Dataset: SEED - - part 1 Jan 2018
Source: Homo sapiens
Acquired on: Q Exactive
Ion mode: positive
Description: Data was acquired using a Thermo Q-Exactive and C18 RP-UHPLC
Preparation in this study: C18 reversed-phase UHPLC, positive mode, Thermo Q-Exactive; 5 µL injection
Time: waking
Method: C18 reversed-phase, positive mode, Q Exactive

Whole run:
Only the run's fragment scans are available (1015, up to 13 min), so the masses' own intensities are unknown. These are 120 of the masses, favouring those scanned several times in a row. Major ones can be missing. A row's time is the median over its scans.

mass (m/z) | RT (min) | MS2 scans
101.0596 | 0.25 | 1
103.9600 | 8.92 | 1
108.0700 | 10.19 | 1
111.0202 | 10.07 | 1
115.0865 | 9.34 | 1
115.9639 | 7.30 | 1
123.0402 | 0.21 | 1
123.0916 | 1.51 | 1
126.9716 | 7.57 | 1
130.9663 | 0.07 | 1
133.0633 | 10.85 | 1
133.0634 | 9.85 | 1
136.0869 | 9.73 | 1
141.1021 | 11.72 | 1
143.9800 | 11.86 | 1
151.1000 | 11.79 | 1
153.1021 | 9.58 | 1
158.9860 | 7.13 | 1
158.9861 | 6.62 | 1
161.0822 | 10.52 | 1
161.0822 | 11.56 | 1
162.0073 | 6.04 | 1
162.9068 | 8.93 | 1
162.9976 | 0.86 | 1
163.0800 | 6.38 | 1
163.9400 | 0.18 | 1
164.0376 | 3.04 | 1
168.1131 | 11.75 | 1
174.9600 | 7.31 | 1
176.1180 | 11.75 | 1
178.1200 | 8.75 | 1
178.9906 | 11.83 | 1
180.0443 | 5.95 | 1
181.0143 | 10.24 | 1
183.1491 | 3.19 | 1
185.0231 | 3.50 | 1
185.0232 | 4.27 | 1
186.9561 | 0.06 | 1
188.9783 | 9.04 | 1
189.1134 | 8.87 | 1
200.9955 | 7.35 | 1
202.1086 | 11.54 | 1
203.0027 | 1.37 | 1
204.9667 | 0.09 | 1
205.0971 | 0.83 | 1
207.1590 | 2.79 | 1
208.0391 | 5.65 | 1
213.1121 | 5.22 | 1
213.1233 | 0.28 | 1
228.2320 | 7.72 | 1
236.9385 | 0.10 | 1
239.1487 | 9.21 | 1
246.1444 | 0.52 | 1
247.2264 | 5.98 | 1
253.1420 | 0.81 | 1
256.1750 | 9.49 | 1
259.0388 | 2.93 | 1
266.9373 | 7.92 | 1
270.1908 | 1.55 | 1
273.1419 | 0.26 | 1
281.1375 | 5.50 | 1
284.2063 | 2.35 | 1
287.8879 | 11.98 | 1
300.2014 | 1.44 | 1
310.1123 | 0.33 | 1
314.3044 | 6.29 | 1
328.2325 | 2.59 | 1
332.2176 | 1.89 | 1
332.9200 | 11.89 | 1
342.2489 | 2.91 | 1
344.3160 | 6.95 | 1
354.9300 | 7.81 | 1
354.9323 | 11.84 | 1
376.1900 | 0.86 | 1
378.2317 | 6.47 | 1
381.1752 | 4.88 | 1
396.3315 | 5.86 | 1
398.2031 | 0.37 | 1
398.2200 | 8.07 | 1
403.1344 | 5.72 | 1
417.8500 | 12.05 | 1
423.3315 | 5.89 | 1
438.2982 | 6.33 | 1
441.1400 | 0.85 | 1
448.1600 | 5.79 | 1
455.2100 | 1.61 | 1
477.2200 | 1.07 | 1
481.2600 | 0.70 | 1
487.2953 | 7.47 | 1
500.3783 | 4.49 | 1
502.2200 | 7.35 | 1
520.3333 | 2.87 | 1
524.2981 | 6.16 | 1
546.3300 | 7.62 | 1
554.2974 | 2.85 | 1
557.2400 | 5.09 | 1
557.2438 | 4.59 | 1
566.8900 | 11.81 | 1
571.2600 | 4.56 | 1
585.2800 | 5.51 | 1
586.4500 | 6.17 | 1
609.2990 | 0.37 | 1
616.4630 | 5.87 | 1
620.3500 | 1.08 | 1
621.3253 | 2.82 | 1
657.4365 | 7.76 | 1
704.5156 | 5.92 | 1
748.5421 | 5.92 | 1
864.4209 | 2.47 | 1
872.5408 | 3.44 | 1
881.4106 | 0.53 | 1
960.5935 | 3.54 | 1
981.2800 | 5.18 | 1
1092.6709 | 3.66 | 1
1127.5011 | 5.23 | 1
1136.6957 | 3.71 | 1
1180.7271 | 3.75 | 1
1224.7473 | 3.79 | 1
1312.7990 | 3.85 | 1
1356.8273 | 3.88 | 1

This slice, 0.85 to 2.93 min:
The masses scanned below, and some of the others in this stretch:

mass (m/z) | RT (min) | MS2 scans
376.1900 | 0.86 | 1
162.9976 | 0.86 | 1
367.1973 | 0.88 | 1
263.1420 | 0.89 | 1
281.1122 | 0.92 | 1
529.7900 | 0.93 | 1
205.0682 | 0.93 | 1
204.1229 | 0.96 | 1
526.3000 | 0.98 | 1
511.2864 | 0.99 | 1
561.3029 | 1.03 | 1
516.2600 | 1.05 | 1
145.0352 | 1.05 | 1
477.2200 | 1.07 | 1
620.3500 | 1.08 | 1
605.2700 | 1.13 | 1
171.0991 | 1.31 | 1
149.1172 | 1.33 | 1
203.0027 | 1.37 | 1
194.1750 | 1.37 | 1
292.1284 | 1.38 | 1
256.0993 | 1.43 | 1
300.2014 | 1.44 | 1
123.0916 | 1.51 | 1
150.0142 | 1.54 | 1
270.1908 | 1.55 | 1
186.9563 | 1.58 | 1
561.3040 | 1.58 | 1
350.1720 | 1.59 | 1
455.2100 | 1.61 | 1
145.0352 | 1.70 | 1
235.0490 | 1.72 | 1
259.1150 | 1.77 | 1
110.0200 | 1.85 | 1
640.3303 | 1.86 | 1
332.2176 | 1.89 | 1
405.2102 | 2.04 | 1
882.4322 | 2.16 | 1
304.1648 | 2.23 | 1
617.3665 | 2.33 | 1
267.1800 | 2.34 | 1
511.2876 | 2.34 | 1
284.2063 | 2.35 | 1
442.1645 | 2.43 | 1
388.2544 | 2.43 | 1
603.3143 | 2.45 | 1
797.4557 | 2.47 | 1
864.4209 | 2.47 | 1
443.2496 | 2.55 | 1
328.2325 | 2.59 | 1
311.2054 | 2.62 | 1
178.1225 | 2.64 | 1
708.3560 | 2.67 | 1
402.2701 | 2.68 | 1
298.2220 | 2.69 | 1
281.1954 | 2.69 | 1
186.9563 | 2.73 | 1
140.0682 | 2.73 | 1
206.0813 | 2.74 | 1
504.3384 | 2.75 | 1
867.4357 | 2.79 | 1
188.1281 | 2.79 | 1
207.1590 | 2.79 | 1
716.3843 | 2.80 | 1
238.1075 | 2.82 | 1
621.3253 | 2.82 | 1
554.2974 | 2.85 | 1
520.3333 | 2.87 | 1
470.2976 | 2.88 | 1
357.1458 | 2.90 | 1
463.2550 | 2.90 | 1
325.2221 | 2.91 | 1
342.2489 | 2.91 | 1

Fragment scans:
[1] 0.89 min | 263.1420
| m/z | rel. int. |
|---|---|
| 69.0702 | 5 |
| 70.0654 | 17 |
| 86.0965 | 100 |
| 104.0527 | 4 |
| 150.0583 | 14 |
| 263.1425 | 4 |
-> C11H23N2O3S+; most likely C11H22N2O3S as [M+H]+. No structure assigned. Confidence 0.93. Likely class: Carboxylic acids and derivatives.
Possible structures for C11H22N2O3S [M+H]+ (probability):
  0.17 Leu-met, CSCCC(NC(=O)C(N)CC(C)C)C(=O)O
  0.07 H-Ile-Met-OH, CCC(C)C(N)C(=O)NC(CCSC)C(=O)O
  0.76 not listed
Peak assignments:
  263.1425: precursor
  150.0583: C5H12NO2S+
  104.0527: C4H10NS+
  86.0965: C5H12N+
  70.0654: C4H8N+
  69.0702: C5H9+

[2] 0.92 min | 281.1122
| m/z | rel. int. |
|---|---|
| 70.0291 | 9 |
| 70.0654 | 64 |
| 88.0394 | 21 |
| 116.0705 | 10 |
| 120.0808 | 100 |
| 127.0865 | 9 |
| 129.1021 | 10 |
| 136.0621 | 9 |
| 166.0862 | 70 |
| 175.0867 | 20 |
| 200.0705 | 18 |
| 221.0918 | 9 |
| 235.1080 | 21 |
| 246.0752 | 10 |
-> C13H16N2O5, [M+H]+: Asp-Phe or an isomer (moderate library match). NC(CC(=O)O)C(O)=NC(Cc1ccccc1)C(=O)O.
Peak assignments:
  246.0752: C13H12NO4+ (loss of H2O + NH3)
  235.1080: C12H15N2O3+ (loss of CH2O2)
  221.0918: C11H13N2O3+ (loss of C2H4O2)
  200.0705: C12H10NO2+
  175.0867: C10H11N2O+
  166.0862: C9H12NO2+
  120.0808: C8H10N+
  88.0394: C3H6NO2+
  70.0291: C3H4NO+

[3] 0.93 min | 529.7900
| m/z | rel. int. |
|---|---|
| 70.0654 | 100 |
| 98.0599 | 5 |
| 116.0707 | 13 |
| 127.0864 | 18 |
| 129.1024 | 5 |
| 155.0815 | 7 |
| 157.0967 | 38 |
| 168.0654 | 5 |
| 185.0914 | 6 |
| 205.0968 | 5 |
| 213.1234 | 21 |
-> Fragments with one fitting formula: 157.0967 C7H13N2O2+, 155.0815 C7H11N2O2+, 129.1024 C6H13N2O+, 127.0864 C6H11N2O+, 116.0707 C5H10NO2+, 98.0599 C5H8NO+, 70.0654 C4H8N+. Possible markers: 70.0654 (proline immonium).

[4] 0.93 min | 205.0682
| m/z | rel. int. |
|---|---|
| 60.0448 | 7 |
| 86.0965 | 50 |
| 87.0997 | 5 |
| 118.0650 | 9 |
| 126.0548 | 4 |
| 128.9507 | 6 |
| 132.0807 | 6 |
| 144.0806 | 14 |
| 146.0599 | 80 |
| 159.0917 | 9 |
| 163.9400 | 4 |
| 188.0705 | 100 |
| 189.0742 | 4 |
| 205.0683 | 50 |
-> Fragments with one fitting formula: 159.0917 C10H11N2+, 144.0806 C10H10N+, 132.0807 C9H10N+, 60.0448 C2H6NO+.

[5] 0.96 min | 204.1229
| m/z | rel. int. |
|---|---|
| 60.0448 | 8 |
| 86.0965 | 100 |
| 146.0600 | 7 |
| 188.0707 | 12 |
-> Composition C9H18NO4+; not identified further. Confidence 1.00.
Peak assignments:
  86.0965: C5H12N+
  60.0448: C2H6NO+

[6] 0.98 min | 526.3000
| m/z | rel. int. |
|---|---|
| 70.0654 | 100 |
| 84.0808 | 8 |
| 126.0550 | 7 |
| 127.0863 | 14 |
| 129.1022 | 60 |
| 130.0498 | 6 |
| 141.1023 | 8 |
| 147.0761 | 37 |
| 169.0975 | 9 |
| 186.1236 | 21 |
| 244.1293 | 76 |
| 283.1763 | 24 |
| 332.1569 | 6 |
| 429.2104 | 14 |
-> C23H40N7O7+; most likely C23H39N7O7 as [M+H]+. No structure assigned. Confidence 0.98.
Possible structures for C23H39N7O7 [M+H]+ (probability):
  0.17 NCCCCC(NC(=O)CNC(=O)C1CCCN1)C(=O)N1CCCC1C(=O)NC(CCC(N)=O)C(=O)O (in silico)
  0.03 NCCCCC(NC(=O)C1CCCN1C(=O)CN)C(=O)N1CCCC1C(=O)NC(CCC(N)=O)C(=O)O (in silico)
  0.80 not listed
Peak assignments:
  429.2104: C17H29N6O7+ (loss of C6H11N)
  332.1569: C12H22N5O6+
  283.1763: C13H23N4O3+
  244.1293: C10H18N3O4+
  186.1236: C8H16N3O2+
  169.0975: C8H13N2O2+
  147.0761: C5H11N2O3+
  141.1023: C7H13N2O+
  130.0498: C5H8NO3+
  129.1022: C6H13N2O+
  127.0863: C6H11N2O+
  126.0550: C6H8NO2+
  84.0808: C5H10N+
  70.0654: C4H8N+

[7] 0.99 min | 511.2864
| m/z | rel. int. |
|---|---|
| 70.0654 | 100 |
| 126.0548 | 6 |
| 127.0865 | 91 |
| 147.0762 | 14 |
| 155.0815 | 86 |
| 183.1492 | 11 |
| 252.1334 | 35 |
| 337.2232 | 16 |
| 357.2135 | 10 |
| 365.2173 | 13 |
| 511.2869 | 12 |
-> C23H39N6O7+; most likely C23H38N6O7 as [M+H]+. No structure assigned. Confidence 0.81. Likely class: Polypeptides.
Peak assignments:
  511.2869: precursor
  365.2173: C18H29N4O4+
  357.2135: C16H29N4O5+
  252.1334: C12H18N3O3+
  183.1492: C10H19N2O+
  155.0815: C7H11N2O2+
  147.0762: C5H11N2O3+
  127.0865: C6H11N2O+
  126.0548: C6H8NO2+
  70.0654: C4H8N+

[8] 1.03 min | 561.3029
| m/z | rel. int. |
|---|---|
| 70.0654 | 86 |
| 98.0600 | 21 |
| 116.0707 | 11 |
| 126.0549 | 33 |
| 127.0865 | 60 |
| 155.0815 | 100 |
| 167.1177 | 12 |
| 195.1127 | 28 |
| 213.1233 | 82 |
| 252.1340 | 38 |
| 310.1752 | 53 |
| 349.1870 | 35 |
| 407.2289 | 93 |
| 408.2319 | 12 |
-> C27H41N6O7+; most likely C27H40N6O7 as [M+H]+. No structure assigned. Confidence 0.99.
Possible structures for C27H40N6O7 [M+H]+ (probability):
  0.47 NCC(=O)N1CCCC1C(=O)N1CCCC1C(=O)N1CCCC1C(=O)N1CCCC1C(=O)N1CCCC1C(=O)O
  0.03 O=C(NCC(=O)N1CCCC1C(=O)N1CCCC1C(=O)N1CCCC1C(=O)N1CCCC1C(=O)O)C1CCCN1 (in silico)
  0.50 not listed
Peak assignments:
  407.2289: C20H31N4O5+
  349.1870: C17H25N4O4+
  310.1752: C15H24N3O4+
  252.1340: C12H18N3O3+
  213.1233: C10H17N2O3+
  195.1127: C10H15N2O2+
  167.1177: C9H15N2O+
  155.0815: C7H11N2O2+
  127.0865: C6H11N2O+
  126.0549: C6H8NO2+
  116.0707: C5H10NO2+
  98.0600: C5H8NO+
  70.0654: C4H8N+

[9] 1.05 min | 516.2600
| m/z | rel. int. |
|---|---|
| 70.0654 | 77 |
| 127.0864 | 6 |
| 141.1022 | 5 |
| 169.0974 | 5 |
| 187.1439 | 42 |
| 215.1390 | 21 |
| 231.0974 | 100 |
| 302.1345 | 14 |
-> Fragments with one fitting formula: 169.0974 C8H13N2O2+, 141.1022 C7H13N2O+, 127.0864 C6H11N2O+, 70.0654 C4H8N+. Possible markers: 70.0654 (proline immonium).

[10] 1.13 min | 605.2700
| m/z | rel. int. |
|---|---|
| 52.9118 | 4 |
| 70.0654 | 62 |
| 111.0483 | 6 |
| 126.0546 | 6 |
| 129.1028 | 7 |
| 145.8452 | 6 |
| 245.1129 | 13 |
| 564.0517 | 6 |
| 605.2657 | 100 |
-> Fragments with one fitting formula: 129.1028 C6H13N2O+, 126.0546 C6H8NO2+, 70.0654 C4H8N+. Possible markers: 70.0654 (proline immonium). Candidate ion formulas, none certain: C30H41N2O11+, score 0.09.

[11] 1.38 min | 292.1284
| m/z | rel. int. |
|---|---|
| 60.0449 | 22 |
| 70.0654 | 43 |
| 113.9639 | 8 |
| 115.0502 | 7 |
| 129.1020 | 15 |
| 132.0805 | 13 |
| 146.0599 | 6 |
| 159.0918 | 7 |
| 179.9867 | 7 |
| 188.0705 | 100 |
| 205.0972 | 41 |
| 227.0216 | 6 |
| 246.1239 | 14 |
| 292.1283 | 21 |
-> Likely NC(CO)C(=O)NC(Cc1c[nH]c2ccccc12)C(=O)O or a close isomer (C14H17N3O4, [M+H]+). Confidence 0.72. Likely class: Carboxylic acids and derivatives.
Peak assignments:
  292.1283: precursor
  246.1239: C13H16N3O2+ (loss of CH2O2)
  205.0972: C11H13N2O2+ (loss of C3H5NO2)
  188.0705: C11H10NO2+
  159.0918: C10H11N2+
  146.0599: C9H8NO+
  132.0805: C9H10N+
  129.1020: C6H13N2O+
  115.0502: C4H7N2O2+
  70.0654: C4H8N+
  60.0449: C2H6NO+

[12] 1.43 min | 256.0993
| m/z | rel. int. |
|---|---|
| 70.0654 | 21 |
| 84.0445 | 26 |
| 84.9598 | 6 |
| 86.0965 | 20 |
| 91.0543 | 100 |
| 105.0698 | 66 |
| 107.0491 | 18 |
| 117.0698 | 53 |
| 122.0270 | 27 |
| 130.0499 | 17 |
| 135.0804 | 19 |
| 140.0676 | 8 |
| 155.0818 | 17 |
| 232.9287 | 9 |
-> C12H18NO3S+; most likely C12H17NO3S as [M+H]+. No structure assigned. Confidence 0.89.
Possible structures for C12H17NO3S [M+H]+ (probability):
  0.16 NC(CSC(CCO)c1ccccc1)C(=O)O (in silico)
  0.84 not listed
Peak assignments:
  135.0804: C9H11O+
  130.0499: C5H8NO3+
  122.0270: C3H8NO2S+
  117.0698: C9H9+
  107.0491: C7H7O+
  105.0698: C8H9+
  91.0543: C7H7+
  86.0965: C5H12N+
  84.0445: C4H6NO+
  70.0654: C4H8N+

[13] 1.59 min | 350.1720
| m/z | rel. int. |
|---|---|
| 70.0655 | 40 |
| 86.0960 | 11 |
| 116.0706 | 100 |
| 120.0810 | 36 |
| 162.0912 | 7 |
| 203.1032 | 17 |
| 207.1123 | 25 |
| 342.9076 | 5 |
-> Likely Ser-Phe-Pro, NC(CO)C(=O)NC(Cc1ccccc1)C(=O)N1CCCC1C(=O)O or a close isomer (C17H23N3O5, [M+H]+). Confidence 0.72.
Peak assignments:
  207.1123: C11H15N2O2+
  203.1032: C8H15N2O4+
  162.0912: C10H12NO+
  120.0810: C8H10N+
  116.0706: C5H10NO2+
  86.0960: C5H12N+
  70.0655: C4H8N+

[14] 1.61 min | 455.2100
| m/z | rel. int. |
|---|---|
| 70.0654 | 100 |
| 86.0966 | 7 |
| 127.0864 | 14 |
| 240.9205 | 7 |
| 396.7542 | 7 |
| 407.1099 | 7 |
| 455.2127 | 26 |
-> Fragments with one fitting formula: 127.0864 C6H11N2O+, 86.0966 C5H12N+, 70.0654 C4H8N+. Possible markers: 70.0654 (proline immonium).

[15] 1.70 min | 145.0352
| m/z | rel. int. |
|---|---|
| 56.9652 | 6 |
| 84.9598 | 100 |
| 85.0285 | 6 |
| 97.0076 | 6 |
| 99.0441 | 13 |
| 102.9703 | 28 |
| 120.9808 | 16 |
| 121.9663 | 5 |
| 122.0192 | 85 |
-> Fragments with one fitting formula: 99.0441 C5H7O2+, 85.0285 C4H5O2+.

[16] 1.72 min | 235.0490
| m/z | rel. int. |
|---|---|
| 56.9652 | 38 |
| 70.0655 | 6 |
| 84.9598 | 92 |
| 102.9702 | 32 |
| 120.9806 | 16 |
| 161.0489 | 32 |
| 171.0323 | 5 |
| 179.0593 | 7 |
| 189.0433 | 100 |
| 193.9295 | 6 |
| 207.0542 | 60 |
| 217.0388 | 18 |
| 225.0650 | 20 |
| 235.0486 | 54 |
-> Likely calcium adduct ion: CaC7H15O6+. Confidence 0.77.

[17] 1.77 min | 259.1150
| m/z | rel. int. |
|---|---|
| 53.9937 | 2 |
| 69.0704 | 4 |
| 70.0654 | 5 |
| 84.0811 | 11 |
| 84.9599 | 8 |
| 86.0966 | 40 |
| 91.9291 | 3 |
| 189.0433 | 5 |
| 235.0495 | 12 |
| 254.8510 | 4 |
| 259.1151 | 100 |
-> Fragments with one fitting formula: 86.0966 C5H12N+, 84.0811 C5H10N+, 70.0654 C4H8N+, 69.0704 C5H9+. Possible markers: 86.0966 (leucine or isoleucine immonium), 84.0811 (lysine or pipecolate immonium).

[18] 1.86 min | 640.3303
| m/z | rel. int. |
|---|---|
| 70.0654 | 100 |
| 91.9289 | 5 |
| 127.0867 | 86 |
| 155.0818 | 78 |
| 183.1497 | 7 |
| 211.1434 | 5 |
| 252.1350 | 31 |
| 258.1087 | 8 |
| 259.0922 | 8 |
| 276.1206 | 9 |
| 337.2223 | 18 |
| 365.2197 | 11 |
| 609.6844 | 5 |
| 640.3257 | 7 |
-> Fragments with one fitting formula: 155.0818 C7H11N2O2+, 127.0867 C6H11N2O+, 70.0654 C4H8N+. Possible markers: 70.0654 (proline immonium).

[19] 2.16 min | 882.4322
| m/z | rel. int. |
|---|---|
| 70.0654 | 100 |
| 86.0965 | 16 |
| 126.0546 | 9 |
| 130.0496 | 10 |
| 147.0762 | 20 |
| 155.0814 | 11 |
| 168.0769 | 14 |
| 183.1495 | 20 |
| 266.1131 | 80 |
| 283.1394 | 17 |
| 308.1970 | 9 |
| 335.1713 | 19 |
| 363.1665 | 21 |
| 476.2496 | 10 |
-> Fragments with one fitting formula: 168.0769 C7H10N3O2+, 155.0814 C7H11N2O2+, 147.0762 C5H11N2O3+, 130.0496 C5H8NO3+, 126.0546 C6H8NO2+, 86.0965 C5H12N+, 70.0654 C4H8N+. Possible markers: 86.0965 (leucine or isoleucine immonium), 70.0654 (proline immonium).

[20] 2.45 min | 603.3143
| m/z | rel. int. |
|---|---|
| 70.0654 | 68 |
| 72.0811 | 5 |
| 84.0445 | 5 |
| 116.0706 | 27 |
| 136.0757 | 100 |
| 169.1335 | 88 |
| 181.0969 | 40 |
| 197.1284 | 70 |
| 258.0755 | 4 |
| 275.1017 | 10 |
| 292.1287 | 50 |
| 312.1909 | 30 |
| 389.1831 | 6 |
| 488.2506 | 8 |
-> Fragments with one fitting formula: 169.1335 C9H17N2O+, 136.0757 C8H10NO+, 116.0706 C5H10NO2+, 72.0811 C4H10N+, 70.0654 C4H8N+. Possible markers: 136.0757 (tyrosine immonium), 70.0654 (proline immonium).

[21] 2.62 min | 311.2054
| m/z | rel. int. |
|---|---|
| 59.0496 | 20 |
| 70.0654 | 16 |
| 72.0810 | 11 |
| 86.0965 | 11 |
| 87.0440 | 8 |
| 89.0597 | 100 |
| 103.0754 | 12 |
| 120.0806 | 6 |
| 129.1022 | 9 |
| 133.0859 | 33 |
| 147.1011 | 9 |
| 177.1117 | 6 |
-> Fragments with one fitting formula: 133.0859 C6H13O3+, 129.1022 C6H13N2O+, 103.0754 C5H11O2+, 89.0597 C4H9O2+, 87.0440 C4H7O2+, 86.0965 C5H12N+, 72.0810 C4H10N+, 70.0654 C4H8N+, 59.0496 C3H7O+. Possible markers: 133.0859 (polyethylene glycol unit), 89.0597 (polyethylene glycol unit), 70.0654 (proline immonium).

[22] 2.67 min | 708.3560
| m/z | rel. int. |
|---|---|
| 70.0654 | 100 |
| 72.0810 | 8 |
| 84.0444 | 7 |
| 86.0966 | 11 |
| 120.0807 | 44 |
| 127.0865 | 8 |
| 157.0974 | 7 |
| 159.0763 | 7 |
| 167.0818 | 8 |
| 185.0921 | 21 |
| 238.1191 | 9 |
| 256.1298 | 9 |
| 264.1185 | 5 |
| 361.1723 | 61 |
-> Fragments with one fitting formula: 167.0818 C8H11N2O2+, 159.0763 C6H11N2O3+, 157.0974 C7H13N2O2+, 127.0865 C6H11N2O+, 120.0807 C8H10N+, 86.0966 C5H12N+, 84.0444 C4H6NO+, 72.0810 C4H10N+, 70.0654 C4H8N+. Possible markers: 120.0807 (phenylalanine immonium), 70.0654 (proline immonium).

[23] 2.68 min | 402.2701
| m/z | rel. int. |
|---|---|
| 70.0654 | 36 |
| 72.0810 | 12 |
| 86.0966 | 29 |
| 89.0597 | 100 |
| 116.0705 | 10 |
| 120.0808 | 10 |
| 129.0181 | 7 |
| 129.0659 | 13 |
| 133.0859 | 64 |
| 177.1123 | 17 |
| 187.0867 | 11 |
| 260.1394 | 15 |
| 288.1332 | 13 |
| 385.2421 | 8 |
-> Best ion formula, uncertain: C17H40NO9+. This scan alone may not settle the call. Confidence 0.86.
Peak assignments:
  385.2421: C17H37O9+ (loss of NH3)
  177.1123: C8H17O4+
  133.0859: C6H13O3+
  129.0181: C5H5O4+
  89.0597: C4H9O2+

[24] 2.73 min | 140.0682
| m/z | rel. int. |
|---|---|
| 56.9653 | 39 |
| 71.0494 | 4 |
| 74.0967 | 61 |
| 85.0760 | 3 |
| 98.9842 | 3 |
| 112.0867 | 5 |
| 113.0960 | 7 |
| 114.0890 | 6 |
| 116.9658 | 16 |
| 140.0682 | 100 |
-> Composition C5H11NNaO2+; not identified further. Another ion of the same compound would help confirm this. Much of the strong signal is not assigned to this ion.

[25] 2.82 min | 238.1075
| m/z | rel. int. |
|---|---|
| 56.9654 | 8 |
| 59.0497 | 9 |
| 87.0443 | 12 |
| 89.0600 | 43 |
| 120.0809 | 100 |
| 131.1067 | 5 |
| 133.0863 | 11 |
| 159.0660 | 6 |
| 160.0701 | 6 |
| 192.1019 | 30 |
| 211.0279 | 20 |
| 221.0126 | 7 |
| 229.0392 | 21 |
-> Tentatively N-lactoyl-phenylalanine, CC(O)C(=O)NC(Cc1ccccc1)C(=O)O (C12H15NO4, [M+H]+). Confidence 0.60.
Possible structures for C12H15NO4 [M+H]+ (probability):
  0.60 N-lactoyl-phenylalanine, CC(O)C(=O)NC(Cc1ccccc1)C(=O)O
  0.40 not listed
Peak assignments:
  192.1019: C11H14NO2+ (loss of CH2O2)
  159.0660: C7H11O4+ (loss of C5H5N)
  133.0863: C6H13O3+
  120.0809: C8H10N+
  89.0600: C4H9O2+
  87.0443: C4H7O2+
  59.0497: C3H7O+

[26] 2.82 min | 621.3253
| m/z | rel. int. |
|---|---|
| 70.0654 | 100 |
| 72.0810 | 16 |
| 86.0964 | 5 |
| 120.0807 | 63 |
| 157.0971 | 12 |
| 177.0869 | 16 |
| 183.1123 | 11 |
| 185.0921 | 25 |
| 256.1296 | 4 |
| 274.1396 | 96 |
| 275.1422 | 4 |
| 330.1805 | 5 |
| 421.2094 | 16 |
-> Fragments with one fitting formula: 157.0971 C7H13N2O2+, 120.0807 C8H10N+, 72.0810 C4H10N+, 70.0654 C4H8N+. Possible markers: 120.0807 (phenylalanine immonium), 70.0654 (proline immonium).

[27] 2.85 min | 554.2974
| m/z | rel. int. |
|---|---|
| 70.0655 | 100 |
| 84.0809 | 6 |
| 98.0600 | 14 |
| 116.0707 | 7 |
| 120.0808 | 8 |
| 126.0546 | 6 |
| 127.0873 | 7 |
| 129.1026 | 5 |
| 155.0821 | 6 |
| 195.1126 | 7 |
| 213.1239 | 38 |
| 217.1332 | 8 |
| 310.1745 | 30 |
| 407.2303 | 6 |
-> Tentatively NC(Cc1ccccc1)C(=O)N1CCCC1C(=O)N1CCCC1C(=O)N1CCCC1C(=O)N1CCCC1C(=O)O or a related isomer (C29H39N5O6, [M+H]+). Confidence 0.61.
Peak assignments:
  217.1332: C13H17N2O+
  213.1239: C10H17N2O3+
  195.1126: C10H15N2O2+
  155.0821: C7H11N2O2+
  129.1026: C6H13N2O+
  127.0873: C6H11N2O+
  126.0546: C6H8NO2+
  120.0808: C8H10N+
  116.0707: C5H10NO2+
  98.0600: C5H8NO+
  84.0809: C5H10N+
  70.0655: C4H8N+

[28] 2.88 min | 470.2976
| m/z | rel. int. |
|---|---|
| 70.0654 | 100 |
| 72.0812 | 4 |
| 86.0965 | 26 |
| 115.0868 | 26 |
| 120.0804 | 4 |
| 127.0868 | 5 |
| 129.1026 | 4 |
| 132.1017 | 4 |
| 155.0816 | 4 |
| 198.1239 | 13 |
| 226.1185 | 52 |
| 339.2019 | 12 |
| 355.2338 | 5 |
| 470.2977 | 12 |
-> C22H40N5O6+; most likely C22H39N5O6 as [M+H]+. No structure assigned. Confidence 0.83.
Peak assignments:
  470.2977: precursor
  355.2338: C17H31N4O4+
  339.2019: C16H27N4O4+
  226.1185: C10H16N3O3+
  198.1239: C9H16N3O2+
  155.0816: C7H11N2O2+
  132.1017: C6H14NO2+
  129.1026: C6H13N2O+
  127.0868: C6H11N2O+
  120.0804: C8H10N+
  115.0868: C5H11N2O+
  86.0965: C5H12N+
  72.0812: C4H10N+
  70.0654: C4H8N+

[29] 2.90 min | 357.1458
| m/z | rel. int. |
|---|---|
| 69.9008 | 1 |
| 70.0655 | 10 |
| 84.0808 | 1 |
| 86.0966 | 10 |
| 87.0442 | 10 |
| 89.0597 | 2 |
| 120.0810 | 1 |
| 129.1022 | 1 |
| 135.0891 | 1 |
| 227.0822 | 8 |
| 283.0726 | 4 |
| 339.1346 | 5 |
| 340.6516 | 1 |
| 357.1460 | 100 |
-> Losses from the precursor: H2O to 339.1346. Fragments with one fitting formula: 129.1022 C6H13N2O+, 120.0810 C8H10N+, 89.0597 C4H9O2+, 87.0442 C4H7O2+, 86.0966 C5H12N+, 84.0808 C5H10N+, 70.0655 C4H8N+. Possible markers: 89.0597 (polyethylene glycol unit), 86.0966 (leucine or isoleucine immonium), 70.0655 (proline immonium). Candidate ion formulas, none certain: C14H26N2NaO5S+, score 0.09.

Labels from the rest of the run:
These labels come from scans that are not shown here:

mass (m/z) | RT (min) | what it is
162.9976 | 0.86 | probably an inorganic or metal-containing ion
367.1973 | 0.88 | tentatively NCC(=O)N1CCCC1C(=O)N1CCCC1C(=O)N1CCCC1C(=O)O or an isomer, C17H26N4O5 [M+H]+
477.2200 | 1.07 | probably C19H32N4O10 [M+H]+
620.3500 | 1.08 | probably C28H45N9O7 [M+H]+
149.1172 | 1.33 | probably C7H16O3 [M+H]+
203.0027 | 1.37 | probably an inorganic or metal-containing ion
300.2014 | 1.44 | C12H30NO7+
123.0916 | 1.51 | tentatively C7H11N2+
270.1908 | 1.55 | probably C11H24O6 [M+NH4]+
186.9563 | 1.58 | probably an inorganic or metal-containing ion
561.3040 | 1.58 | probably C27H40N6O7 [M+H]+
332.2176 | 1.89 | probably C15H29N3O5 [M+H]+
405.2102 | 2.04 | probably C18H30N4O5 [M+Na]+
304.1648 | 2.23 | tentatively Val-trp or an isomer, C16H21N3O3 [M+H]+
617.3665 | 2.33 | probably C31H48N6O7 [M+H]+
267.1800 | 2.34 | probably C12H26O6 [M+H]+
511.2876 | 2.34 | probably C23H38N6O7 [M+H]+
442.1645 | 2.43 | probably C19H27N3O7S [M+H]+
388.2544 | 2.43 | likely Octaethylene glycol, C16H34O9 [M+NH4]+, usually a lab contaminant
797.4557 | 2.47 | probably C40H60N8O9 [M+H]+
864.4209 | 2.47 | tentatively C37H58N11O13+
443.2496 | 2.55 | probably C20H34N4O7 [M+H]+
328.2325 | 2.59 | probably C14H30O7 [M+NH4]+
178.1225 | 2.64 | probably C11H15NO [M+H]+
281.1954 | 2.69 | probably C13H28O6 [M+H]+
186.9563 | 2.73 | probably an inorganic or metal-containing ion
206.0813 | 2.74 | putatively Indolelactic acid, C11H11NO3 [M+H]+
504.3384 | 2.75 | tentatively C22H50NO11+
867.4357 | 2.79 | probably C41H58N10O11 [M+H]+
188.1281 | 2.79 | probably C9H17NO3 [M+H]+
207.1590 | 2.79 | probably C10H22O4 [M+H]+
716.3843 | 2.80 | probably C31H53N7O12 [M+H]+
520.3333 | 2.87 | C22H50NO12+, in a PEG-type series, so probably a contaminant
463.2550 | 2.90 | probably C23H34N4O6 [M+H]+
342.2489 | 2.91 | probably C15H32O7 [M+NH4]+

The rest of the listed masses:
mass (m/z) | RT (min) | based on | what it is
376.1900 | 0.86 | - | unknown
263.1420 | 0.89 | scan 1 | probably C11H22N2O3S [M+H]+
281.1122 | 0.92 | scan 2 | tentatively Asp-Phe or an isomer, C13H16N2O5 [M+H]+
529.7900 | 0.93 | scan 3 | unknown
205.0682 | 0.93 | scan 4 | unknown
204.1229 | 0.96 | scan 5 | C9H18NO4+
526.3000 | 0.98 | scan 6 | probably C23H39N7O7 [M+H]+
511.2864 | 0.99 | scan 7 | probably C23H38N6O7 [M+H]+
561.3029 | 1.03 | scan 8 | probably C27H40N6O7 [M+H]+
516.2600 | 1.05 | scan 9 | unknown
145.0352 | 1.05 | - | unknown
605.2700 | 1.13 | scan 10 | unknown
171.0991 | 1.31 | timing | probably [M+Na]+ of the molecule that gives 149.1172 (C7H16O3)
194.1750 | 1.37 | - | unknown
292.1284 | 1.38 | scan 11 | likely NC(CO)C(=O)NC(Cc1c[nH]c2ccccc12)C(=O)O or an isomer, C14H17N3O4 [M+H]+
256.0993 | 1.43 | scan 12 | probably C12H17NO3S [M+H]+
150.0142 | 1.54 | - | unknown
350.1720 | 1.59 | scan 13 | likely Ser-Phe-Pro or an isomer, C17H23N3O5 [M+H]+
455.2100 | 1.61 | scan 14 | unknown
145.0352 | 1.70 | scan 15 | unknown
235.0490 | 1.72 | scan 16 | probably a calcium adduct ion
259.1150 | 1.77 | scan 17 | unknown
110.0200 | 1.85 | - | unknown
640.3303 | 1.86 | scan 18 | unknown
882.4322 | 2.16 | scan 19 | unknown
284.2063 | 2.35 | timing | probably [M+NH4]+ of the molecule that gives 267.1800 (C12H26O6)
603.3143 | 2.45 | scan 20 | unknown
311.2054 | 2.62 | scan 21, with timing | probably [M+H]+ of the molecule that gives 328.2325 (C14H30O7)
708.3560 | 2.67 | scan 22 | unknown
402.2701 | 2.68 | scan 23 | tentatively C17H40NO9+
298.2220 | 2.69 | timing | probably [M+NH4]+ of the molecule that gives 281.1954 (C13H28O6)
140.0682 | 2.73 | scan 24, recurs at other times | probably C5H11NNaO2+ (the spectrum may be mixed) (perhaps background, or a peak's tail)
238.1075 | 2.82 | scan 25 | tentatively N-lactoyl-phenylalanine, C12H15NO4 [M+H]+
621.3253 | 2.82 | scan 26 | unknown
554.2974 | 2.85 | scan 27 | tentatively NC(Cc1ccccc1)C(=O)N1CCCC1C(=O)N1CCCC1C(=O)N1CCCC1C(=O)N1CCCC1C(=O)O or an isomer, C29H39N5O6 [M+H]+
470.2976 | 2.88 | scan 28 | probably C22H39N5O6 [M+H]+
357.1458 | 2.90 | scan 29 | unknown
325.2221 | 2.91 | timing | probably [M+H]+ of the molecule that gives 342.2489 (C15H32O7)

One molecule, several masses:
- At 1.33 min, 2 masses probably come from one molecule, C7H16O3: 149.1172 [M+H]+ and 171.0991 [M+Na]+.
- At 2.34 min, 2 masses probably come from one molecule, C12H26O6: 267.1800 [M+H]+ and 284.2063 [M+NH4]+.
- At 2.59 min, 2 masses probably come from one molecule, C14H30O7: 328.2325 [M+NH4]+ and 311.2054 [M+H]+.
- At 2.69 min, 2 masses probably come from one molecule, C13H28O6: 281.1954 [M+H]+ and 298.2220 [M+NH4]+.
- At 2.91 min, 2 masses probably come from one molecule, C15H32O7: 342.2489 [M+NH4]+ and 325.2221 [M+H]+.